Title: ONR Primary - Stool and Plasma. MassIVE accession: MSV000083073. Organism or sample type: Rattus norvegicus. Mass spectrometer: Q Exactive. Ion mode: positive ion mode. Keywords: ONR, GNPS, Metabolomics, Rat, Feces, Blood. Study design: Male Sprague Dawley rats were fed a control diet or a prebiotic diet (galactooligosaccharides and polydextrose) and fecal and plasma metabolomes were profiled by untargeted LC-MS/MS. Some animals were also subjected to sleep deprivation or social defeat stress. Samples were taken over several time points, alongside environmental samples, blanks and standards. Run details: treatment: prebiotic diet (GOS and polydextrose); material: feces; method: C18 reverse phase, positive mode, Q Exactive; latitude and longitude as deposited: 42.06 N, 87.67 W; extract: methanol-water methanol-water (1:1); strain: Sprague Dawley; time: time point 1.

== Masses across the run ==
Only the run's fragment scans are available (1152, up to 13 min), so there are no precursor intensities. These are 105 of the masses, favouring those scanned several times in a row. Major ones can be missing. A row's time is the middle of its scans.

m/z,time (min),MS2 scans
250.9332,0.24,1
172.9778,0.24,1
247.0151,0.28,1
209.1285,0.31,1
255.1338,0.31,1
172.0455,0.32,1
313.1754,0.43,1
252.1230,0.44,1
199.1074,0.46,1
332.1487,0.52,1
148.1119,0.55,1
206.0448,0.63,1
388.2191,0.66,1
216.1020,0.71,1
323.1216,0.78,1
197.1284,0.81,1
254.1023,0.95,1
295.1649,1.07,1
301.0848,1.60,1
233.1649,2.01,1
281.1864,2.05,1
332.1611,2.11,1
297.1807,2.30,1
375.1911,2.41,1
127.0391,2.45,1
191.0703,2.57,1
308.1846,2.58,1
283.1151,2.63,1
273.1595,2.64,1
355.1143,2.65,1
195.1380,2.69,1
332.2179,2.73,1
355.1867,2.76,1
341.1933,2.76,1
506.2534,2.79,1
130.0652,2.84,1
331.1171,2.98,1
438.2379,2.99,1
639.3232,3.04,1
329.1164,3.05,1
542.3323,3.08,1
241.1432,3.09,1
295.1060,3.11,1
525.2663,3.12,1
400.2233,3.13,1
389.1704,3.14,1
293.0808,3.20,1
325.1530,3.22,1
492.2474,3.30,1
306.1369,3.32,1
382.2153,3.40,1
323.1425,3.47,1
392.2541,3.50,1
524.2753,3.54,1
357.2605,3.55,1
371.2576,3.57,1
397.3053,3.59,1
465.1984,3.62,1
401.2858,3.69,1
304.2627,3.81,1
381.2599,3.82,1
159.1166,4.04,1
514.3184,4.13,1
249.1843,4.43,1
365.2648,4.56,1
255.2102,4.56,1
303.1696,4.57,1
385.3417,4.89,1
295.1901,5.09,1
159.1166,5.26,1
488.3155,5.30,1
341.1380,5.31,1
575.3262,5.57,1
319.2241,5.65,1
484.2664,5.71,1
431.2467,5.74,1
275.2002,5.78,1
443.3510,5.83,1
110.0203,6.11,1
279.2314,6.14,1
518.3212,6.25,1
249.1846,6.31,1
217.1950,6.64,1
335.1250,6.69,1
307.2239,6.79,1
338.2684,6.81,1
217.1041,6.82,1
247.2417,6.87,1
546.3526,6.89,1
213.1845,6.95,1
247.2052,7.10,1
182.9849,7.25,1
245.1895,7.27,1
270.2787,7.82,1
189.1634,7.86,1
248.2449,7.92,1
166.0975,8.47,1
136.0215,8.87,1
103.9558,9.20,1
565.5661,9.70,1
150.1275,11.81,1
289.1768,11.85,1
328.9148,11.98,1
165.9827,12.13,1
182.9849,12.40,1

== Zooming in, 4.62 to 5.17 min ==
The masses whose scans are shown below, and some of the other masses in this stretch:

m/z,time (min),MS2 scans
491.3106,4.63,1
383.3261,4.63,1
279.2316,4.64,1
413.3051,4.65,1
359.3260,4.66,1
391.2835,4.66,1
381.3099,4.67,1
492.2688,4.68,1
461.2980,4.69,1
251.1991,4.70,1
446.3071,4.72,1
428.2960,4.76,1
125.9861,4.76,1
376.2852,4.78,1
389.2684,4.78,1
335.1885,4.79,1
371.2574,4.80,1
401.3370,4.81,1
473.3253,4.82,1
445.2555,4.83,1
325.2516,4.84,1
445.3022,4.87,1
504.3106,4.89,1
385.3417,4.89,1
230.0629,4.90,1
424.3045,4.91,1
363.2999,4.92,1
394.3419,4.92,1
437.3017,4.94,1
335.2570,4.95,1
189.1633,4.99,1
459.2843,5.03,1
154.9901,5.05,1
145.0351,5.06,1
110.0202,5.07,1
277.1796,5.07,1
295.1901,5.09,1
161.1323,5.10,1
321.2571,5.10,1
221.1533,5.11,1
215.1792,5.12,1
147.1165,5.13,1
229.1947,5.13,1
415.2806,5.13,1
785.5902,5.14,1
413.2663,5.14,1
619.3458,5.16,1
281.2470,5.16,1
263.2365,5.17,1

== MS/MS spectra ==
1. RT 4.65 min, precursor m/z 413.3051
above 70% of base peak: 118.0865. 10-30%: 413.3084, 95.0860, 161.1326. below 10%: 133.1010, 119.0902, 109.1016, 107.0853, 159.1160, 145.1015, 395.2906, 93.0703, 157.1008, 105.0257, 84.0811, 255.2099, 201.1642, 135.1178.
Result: The ion is C27H41O3+. A better scan would help confirm this. Much of the strong signal is not assigned to this ion.

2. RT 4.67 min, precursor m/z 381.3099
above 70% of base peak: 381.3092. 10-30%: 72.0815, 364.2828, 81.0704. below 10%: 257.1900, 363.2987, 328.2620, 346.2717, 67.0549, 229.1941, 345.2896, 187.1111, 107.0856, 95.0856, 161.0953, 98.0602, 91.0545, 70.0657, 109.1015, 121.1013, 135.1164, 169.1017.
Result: Losses from the precursor: 2 H2O to 345.2896. Low-mass fragments fit 169.1017 C13H13+, 121.1013 C9H13+, 109.1015 C8H13+, 107.0856 C8H11+, 98.0602 C5H8NO+, 95.0856 C7H11+, 91.0545 C7H7+, 81.0704 C6H9+, 70.0657 C4H8N+, 67.0549 C5H7+. Often a marker: 91.0545 (benzyl or tropylium), 70.0657 (proline immonium); isomers are possible. No formula scored well. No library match.

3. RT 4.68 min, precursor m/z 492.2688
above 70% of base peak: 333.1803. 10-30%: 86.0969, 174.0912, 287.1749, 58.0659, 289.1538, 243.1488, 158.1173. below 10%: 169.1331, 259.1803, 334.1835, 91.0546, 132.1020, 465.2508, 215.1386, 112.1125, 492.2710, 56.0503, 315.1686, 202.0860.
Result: Best ion formula, uncertain: C25H38N3O7+. Estimated probability 0.52.
Fragment ions:
  56.0503 = C3H6N+
  58.0659 = C3H8N+
  86.0969 = C5H12N+
  91.0546 = C7H7+
  112.1125 = C7H14N+
  132.1020 = C6H14NO2+
  158.1173 = C8H16NO2+
  169.1331 = C9H17N2O+
  174.0912 = C11H12NO+
  202.0860 = C12H12NO2+
  215.1386 = C10H19N2O3+
  243.1488 = C15H19N2O+
  259.1803 = C16H23N2O+
  287.1749 = C17H23N2O2+
  333.1803 = C18H25N2O4+ (C7H13NO3 lost)
  492.2710 = C25H38N3O7+ precursor

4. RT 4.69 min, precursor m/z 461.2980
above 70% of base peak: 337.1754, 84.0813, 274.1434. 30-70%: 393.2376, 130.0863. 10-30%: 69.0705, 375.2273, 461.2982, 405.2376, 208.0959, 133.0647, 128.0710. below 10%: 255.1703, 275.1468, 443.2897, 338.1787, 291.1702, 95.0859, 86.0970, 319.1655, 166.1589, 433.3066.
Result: Ion C26H41N2O5+, likely [M+H]+ of C26H40N2O5; structure open. Estimated probability 0.89.
Fragment ions:
  69.0705 = C5H9+
  84.0813 = C5H10N+
  86.0970 = C5H12N+
  95.0859 = C7H11+
  128.0710 = C6H10NO2+
  130.0863 = C6H12NO2+
  133.0647 = C9H9O+
  166.1589 = C11H20N+
  255.1703 = C13H23N2O3+
  274.1434 = C16H20NO3+ (C10H21NO2 lost)
  291.1702 = C16H23N2O3+ (C10H18O2 lost)
  319.1655 = C17H23N2O4+ (C9H18O lost)
  337.1754 = C17H25N2O5+ (C9H16 lost)
  375.2273 = C21H31N2O4+ (C5H10O lost)
  393.2376 = C21H33N2O5+ (C5H8 lost)
  405.2376 = C22H33N2O5+ (C4H8 lost)
  433.3066 = C25H41N2O4+ (CO lost)
  443.2897 = C26H39N2O4+ (H2O lost)
  461.2982 = C26H41N2O5+ precursor

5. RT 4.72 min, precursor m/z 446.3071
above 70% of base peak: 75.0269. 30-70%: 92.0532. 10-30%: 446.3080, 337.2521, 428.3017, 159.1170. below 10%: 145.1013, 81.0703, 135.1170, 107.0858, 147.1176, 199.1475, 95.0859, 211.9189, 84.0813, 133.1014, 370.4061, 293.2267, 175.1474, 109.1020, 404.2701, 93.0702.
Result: Best ion formula, uncertain: C27H44NO2S+. Estimated probability 0.72.
Possible structures (probability):
  CSCCNC(=O)CCC(C)C1CCC2C3C(O)C(O)C4CC(O)CCC4(C)C3CCC12C as [M+H-2H2O]+ 0.17
  CSCCNC(=O)CCC(C)C1CCC2C3C(O)CC4CC(=O)CCC4(C)C3CCC12C as [M+H-H2O]+ (in silico) 0.06
  not listed 0.77
Fragment ions:
  75.0269 = C3H7S+
  81.0703 = C6H9+
  84.0813 = C5H10N+
  92.0532 = C3H10NS+
  93.0702 = C7H9+
  95.0859 = C7H11+
  107.0858 = C8H11+
  109.1020 = C8H13+
  133.1014 = C10H13+
  135.1170 = C10H15+
  145.1013 = C11H13+
  147.1176 = C11H15+
  159.1170 = C12H15+
  175.1474 = C13H19+
  199.1475 = C15H19+
  293.2267 = C22H29+
  337.2521 = C24H33O+
  446.3080 = C27H44NO2S+ precursor

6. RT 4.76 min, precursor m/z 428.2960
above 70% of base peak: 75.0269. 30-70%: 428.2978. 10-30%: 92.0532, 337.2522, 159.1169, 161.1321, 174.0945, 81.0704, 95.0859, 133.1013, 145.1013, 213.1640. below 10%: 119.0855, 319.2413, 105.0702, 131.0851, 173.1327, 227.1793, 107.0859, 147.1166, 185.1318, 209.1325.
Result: Low-mass fragments fit 173.1327 C13H17+, 161.1321 C12H17+, 159.1169 C12H15+, 147.1166 C11H15+, 145.1013 C11H13+, 133.1013 C10H13+, 131.0851 C10H11+, 119.0855 C9H11+, 107.0859 C8H11+, 105.0702 C8H9+, 95.0859 C7H11+, 81.0704 C6H9+. No formula scored well. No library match.

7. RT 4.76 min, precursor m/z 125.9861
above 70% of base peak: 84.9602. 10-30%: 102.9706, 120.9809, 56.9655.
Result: Reads as calcium adduct ion (CaC3H4NO2+). Estimated probability 0.65.

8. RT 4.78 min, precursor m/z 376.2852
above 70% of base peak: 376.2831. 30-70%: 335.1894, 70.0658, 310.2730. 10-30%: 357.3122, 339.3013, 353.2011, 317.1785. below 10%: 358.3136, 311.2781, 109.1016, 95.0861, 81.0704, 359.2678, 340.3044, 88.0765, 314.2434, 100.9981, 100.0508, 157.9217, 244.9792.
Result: Best ion formula, uncertain: C23H38NO3+. A better scan would help confirm this.

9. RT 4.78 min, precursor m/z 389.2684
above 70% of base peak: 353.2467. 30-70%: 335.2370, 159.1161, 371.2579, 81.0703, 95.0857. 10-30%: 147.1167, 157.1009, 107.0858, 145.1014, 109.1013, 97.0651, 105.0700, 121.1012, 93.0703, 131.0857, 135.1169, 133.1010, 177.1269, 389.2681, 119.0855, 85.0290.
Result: Ion C24H37O4+, likely [M+H-2H2O]+ of C24H40O6; structure open. Estimated probability 0.80. Likely class: Steroids and steroid derivatives.
Possible structures (probability):
  3beta,7alpha,12alpha-Trihydroxychol-5-en-24-oic Acid, CC(CCC(=O)O)C1CCC2C3C(O)C=C4CC(O)CCC4(C)C3CC(O)C12C as [M+H-H2O]+ 0.11
  CC(CCC(=O)O)C1CCC2C3C(O)C(O)C4CC(O)CCC4(C)C3CC(O)C12C as [M+H-2H2O]+ 0.05
  CC(CCC(=O)O)C1CCC2C3C(=O)C(O)C4CC(O)CCC4(C)C3CCC12C as [M+H-H2O]+ 0.04
  not listed 0.80
Fragment ions:
  81.0703 = C6H9+
  85.0290 = C4H5O2+
  93.0703 = C7H9+
  95.0857 = C7H11+
  97.0651 = C6H9O+
  105.0700 = C8H9+
  107.0858 = C8H11+
  109.1013 = C8H13+
  119.0855 = C9H11+
  121.1012 = C9H13+
  131.0857 = C10H11+
  133.1010 = C10H13+
  135.1169 = C10H15+
  145.1014 = C11H13+
  147.1167 = C11H15+
  157.1009 = C12H13+
  159.1161 = C12H15+
  177.1269 = C12H17O+
  335.2370 = C24H31O+ (3 H2O lost)
  353.2467 = C24H33O2+ (2 H2O lost)
  371.2579 = C24H35O3+ (H2O lost)
  389.2681 = C24H37O4+ precursor

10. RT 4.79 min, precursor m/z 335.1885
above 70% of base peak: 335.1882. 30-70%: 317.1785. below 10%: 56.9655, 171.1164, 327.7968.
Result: Best ion formula, uncertain: C19H28ClN2O+. A better scan would help confirm this. Estimated probability 0.80.
Fragment ions:
  171.1164 = C13H15+ (C6H13ClN2O lost)
  317.1785 = C19H26ClN2+ (H2O lost)
  335.1882 = C19H28ClN2O+ precursor

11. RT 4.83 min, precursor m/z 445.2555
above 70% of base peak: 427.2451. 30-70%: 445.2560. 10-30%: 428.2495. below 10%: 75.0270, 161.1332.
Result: Ion C24H38NaO6+, likely [M+Na]+ of C24H38O6; structure open. Estimated probability 0.91. Likely class: Steroids and steroid derivatives. A better scan would help confirm this.
Fragment ions:
  161.1332 = C12H17+
  427.2451 = C24H36NaO5+ (H2O lost)
  445.2560 = C24H38NaO6+ precursor

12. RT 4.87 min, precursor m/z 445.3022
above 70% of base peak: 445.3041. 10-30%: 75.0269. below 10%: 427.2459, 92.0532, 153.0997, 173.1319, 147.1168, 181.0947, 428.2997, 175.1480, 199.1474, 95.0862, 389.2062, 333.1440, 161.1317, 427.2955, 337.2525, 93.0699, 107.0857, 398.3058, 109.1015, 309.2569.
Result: Low-mass fragments fit 147.1168 C11H15+, 109.1015 C8H13+, 107.0857 C8H11+, 95.0862 C7H11+, 93.0699 C7H9+. No formula scored well. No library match.

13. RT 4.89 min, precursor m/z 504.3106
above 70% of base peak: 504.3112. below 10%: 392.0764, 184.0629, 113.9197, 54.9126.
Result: The ion is C27H47NNaO4S+. This ion alone may not settle the call.

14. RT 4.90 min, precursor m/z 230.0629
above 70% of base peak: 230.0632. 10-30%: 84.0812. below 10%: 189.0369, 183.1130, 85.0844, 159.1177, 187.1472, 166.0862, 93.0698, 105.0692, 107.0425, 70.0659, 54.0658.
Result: No formula scored well. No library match.

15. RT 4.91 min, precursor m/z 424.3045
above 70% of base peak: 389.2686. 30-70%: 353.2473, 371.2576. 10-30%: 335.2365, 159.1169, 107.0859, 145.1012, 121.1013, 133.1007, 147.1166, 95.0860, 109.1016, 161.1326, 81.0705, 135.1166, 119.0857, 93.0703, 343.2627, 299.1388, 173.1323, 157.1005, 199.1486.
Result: Likely CC(CCC(=O)O)C1CCC2C3C(=O)C(O)C4CC(O)CCC4(C)C3CCC12C or a close isomer (C24H38O5, [M+NH4]+). Estimated probability 0.72. Likely class: Steroids and steroid derivatives.
Possible structures for C24H38O5 [M+NH4]+ (probability):
  CC(CCC(=O)O)C1CCC2C3C(=O)C(O)C4CC(O)CCC4(C)C3CCC12C 0.14
  not listed 0.86
Fragment ions:
  81.0705 = C6H9+
  93.0703 = C7H9+
  95.0860 = C7H11+
  107.0859 = C8H11+
  109.1016 = C8H13+
  119.0857 = C9H11+
  121.1013 = C9H13+
  133.1007 = C10H13+
  135.1166 = C10H15+
  145.1012 = C11H13+
  147.1166 = C11H15+
  157.1005 = C12H13+
  159.1169 = C12H15+
  161.1326 = C12H17+
  173.1323 = C13H17+
  199.1486 = C15H19+
  335.2365 = C24H31O+
  343.2627 = C23H35O2+
  353.2473 = C24H33O2+
  371.2576 = C24H35O3+ (2 H2O + NH3 lost)
  389.2686 = C24H37O4+ (H2O + NH3 lost)

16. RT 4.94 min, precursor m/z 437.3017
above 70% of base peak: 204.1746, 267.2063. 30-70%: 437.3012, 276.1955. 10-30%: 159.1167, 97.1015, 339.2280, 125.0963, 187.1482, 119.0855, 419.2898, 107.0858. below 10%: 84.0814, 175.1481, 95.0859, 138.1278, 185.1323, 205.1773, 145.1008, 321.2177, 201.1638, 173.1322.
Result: Best ion formula, uncertain: C24H41N2O5+. Estimated probability 0.64.
Fragment ions:
  84.0814 = C5H10N+
  95.0859 = C7H11+
  97.1015 = C7H13+
  107.0858 = C8H11+
  119.0855 = C9H11+
  125.0963 = C8H13O+
  138.1278 = C9H16N+
  145.1008 = C11H13+
  159.1167 = C12H15+
  173.1322 = C13H17+
  175.1481 = C13H19+
  185.1323 = C14H17+
  187.1482 = C14H19+
  201.1638 = C15H21+
  204.1746 = C14H22N+
  267.2063 = C15H27N2O2+ (C9H14O3 lost)
  276.1955 = C17H26NO2+ (C7H15NO3 lost)
  321.2177 = C18H29N2O3+ (C6H12O2 lost)
  339.2280 = C18H31N2O4+ (C6H10O lost)
  419.2898 = C24H39N2O4+ (H2O lost)
  437.3012 = C24H41N2O5+ precursor

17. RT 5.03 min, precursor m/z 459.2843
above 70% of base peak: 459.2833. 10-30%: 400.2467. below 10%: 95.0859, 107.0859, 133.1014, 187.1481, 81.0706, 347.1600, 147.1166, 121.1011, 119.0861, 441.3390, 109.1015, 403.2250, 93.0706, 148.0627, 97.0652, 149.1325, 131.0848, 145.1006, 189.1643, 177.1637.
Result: Best ion formula, uncertain: C26H39N2O5+. Estimated probability 0.54.
Fragment ions:
  81.0706 = C6H9+
  93.0706 = C7H9+
  95.0859 = C7H11+
  97.0652 = C6H9O+
  107.0859 = C8H11+
  109.1015 = C8H13+
  119.0861 = C9H11+
  121.1011 = C9H13+
  131.0848 = C10H11+
  133.1014 = C10H13+
  145.1006 = C11H13+
  147.1166 = C11H15+
  148.0627 = C8H8N2O+•
  149.1325 = C11H17+
  177.1637 = C13H21+
  187.1481 = C14H19+
  189.1643 = C14H21+
  347.1600 = C18H23N2O5+ (C8H16 lost)
  459.2833 = C26H39N2O5+ precursor

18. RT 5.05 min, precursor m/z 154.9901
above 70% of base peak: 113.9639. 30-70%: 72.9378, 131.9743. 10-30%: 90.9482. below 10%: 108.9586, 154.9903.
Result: Reads as inorganic or metal-containing ion. Estimated probability 0.80.

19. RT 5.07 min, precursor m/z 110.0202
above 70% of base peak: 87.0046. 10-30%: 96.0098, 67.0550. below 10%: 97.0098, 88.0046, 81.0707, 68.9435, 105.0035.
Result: Reads as inorganic or metal-containing ion. A better scan would help confirm this. Estimated probability 0.90.

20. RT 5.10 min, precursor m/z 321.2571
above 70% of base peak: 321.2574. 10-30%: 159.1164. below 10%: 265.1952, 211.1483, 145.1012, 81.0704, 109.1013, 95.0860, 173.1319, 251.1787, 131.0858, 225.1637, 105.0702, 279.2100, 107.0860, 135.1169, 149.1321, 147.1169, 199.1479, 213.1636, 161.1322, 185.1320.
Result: Best ion formula, uncertain: C24H33+. A better scan would help confirm this. Estimated probability 0.85.
Possible structures for C24H36O2 [M+H-2H2O]+ (probability):
  CC12CCC(O)CC1=CC(O)C1C2CCC2(C)C(C3=CCCC3)CCC12 0.26
  CC#CC(C)(O)C1CCC2C3CC=C4CC(O)CCC4(C)C3CCC21C 0.05
  CC12CCC(C3=CCCC3)CC1=CC(O)C1C2CCC2(C)C(O)CCC12 0.05
  C=CCC1(O)CC2C3CC=C4CC(O)CCC4(C)C3CCC2(C)C1=CC 0.03
  not listed 0.61
Fragment ions:
  81.0704 = C6H9+
  95.0860 = C7H11+
  105.0702 = C8H9+
  107.0860 = C8H11+
  109.1013 = C8H13+
  131.0858 = C10H11+ (C14H22 lost)
  135.1169 = C10H15+ (C14H18 lost)
  145.1012 = C11H13+ (C13H20 lost)
  147.1169 = C11H15+ (C13H18 lost)
  149.1321 = C11H17+ (C13H16 lost)
  159.1164 = C12H15+ (C12H18 lost)
  161.1322 = C12H17+ (C12H16 lost)
  173.1319 = C13H17+ (C11H16 lost)
  185.1320 = C14H17+ (C10H16 lost)
  199.1479 = C15H19+ (C9H14 lost)
  211.1483 = C16H19+ (C8H14 lost)
  213.1636 = C16H21+ (C8H12 lost)
  225.1637 = C17H21+ (C7H12 lost)
  265.1952 = C20H25+ (C4H8 lost)
  321.2574 = C24H33+ precursor

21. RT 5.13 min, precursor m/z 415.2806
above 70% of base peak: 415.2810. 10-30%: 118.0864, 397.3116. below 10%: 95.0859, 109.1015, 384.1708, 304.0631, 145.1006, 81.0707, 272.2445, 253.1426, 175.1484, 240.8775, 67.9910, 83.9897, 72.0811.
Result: The ion is C24H40NaO4+. A better scan would help confirm this.

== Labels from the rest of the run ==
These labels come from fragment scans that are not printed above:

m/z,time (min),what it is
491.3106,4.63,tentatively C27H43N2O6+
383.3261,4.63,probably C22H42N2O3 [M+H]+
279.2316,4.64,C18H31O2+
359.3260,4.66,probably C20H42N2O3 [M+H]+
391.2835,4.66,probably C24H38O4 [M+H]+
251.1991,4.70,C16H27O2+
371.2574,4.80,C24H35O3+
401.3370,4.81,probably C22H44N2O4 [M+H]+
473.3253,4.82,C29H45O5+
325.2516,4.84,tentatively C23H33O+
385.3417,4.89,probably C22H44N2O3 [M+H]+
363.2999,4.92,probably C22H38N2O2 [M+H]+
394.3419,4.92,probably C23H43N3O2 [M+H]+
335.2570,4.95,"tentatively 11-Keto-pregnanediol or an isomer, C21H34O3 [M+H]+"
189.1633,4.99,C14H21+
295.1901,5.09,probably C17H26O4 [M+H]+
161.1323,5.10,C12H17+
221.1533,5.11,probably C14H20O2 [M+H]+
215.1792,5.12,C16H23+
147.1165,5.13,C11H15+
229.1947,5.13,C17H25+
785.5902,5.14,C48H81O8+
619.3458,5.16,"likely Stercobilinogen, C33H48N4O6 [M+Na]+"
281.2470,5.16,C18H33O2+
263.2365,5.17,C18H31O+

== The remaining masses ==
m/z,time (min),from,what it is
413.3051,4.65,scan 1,probably C27H41O3+ (the spectrum may be mixed)
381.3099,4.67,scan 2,not assigned
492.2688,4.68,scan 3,tentatively C25H38N3O7+
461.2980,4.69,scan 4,probably C26H40N2O5 [M+H]+
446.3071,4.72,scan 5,tentatively C27H44NO2S+
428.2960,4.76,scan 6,not assigned
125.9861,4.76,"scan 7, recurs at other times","probably a calcium adduct ion (perhaps background, or a peak's tail)"
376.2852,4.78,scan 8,tentatively C23H38NO3+
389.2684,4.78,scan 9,probably C24H40O6 [M+H-2H2O]+
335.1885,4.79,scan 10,tentatively C19H28ClN2O+
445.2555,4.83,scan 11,probably C24H38O6 [M+Na]+
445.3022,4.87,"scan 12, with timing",probably [M+2Na-H]+ of the molecule that gives 401.3370 (C22H44N2O4)
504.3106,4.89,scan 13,probably C27H47NNaO4S+
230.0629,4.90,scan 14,not assigned
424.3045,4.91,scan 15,"likely CC(CCC(=O)O)C1CCC2C3C(=O)C(O)C4CC(O)CCC4(C)C3CCC12C or an isomer, C24H38O5 [M+NH4]+"
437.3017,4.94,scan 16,tentatively C24H41N2O5+
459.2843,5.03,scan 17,tentatively C26H39N2O5+
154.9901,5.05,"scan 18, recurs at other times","probably an inorganic or metal-containing ion (perhaps background, or a peak's tail)"
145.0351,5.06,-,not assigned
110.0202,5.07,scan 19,probably an inorganic or metal-containing ion
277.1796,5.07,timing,probably [M+H-H2O]+ of the molecule that gives 295.1901 (C17H26O4)
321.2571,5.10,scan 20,tentatively C24H33+
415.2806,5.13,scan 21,probably C24H40NaO4+
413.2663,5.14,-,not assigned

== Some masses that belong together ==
- At 4.81 min, 2 masses probably come from one molecule, C22H44N2O4: 401.3370 [M+H]+ and 445.3022 [M+2Na-H]+.
- At 5.09 min, 2 masses probably come from one molecule, C17H26O4: 295.1901 [M+H]+ and 277.1796 [M+H-H2O]+.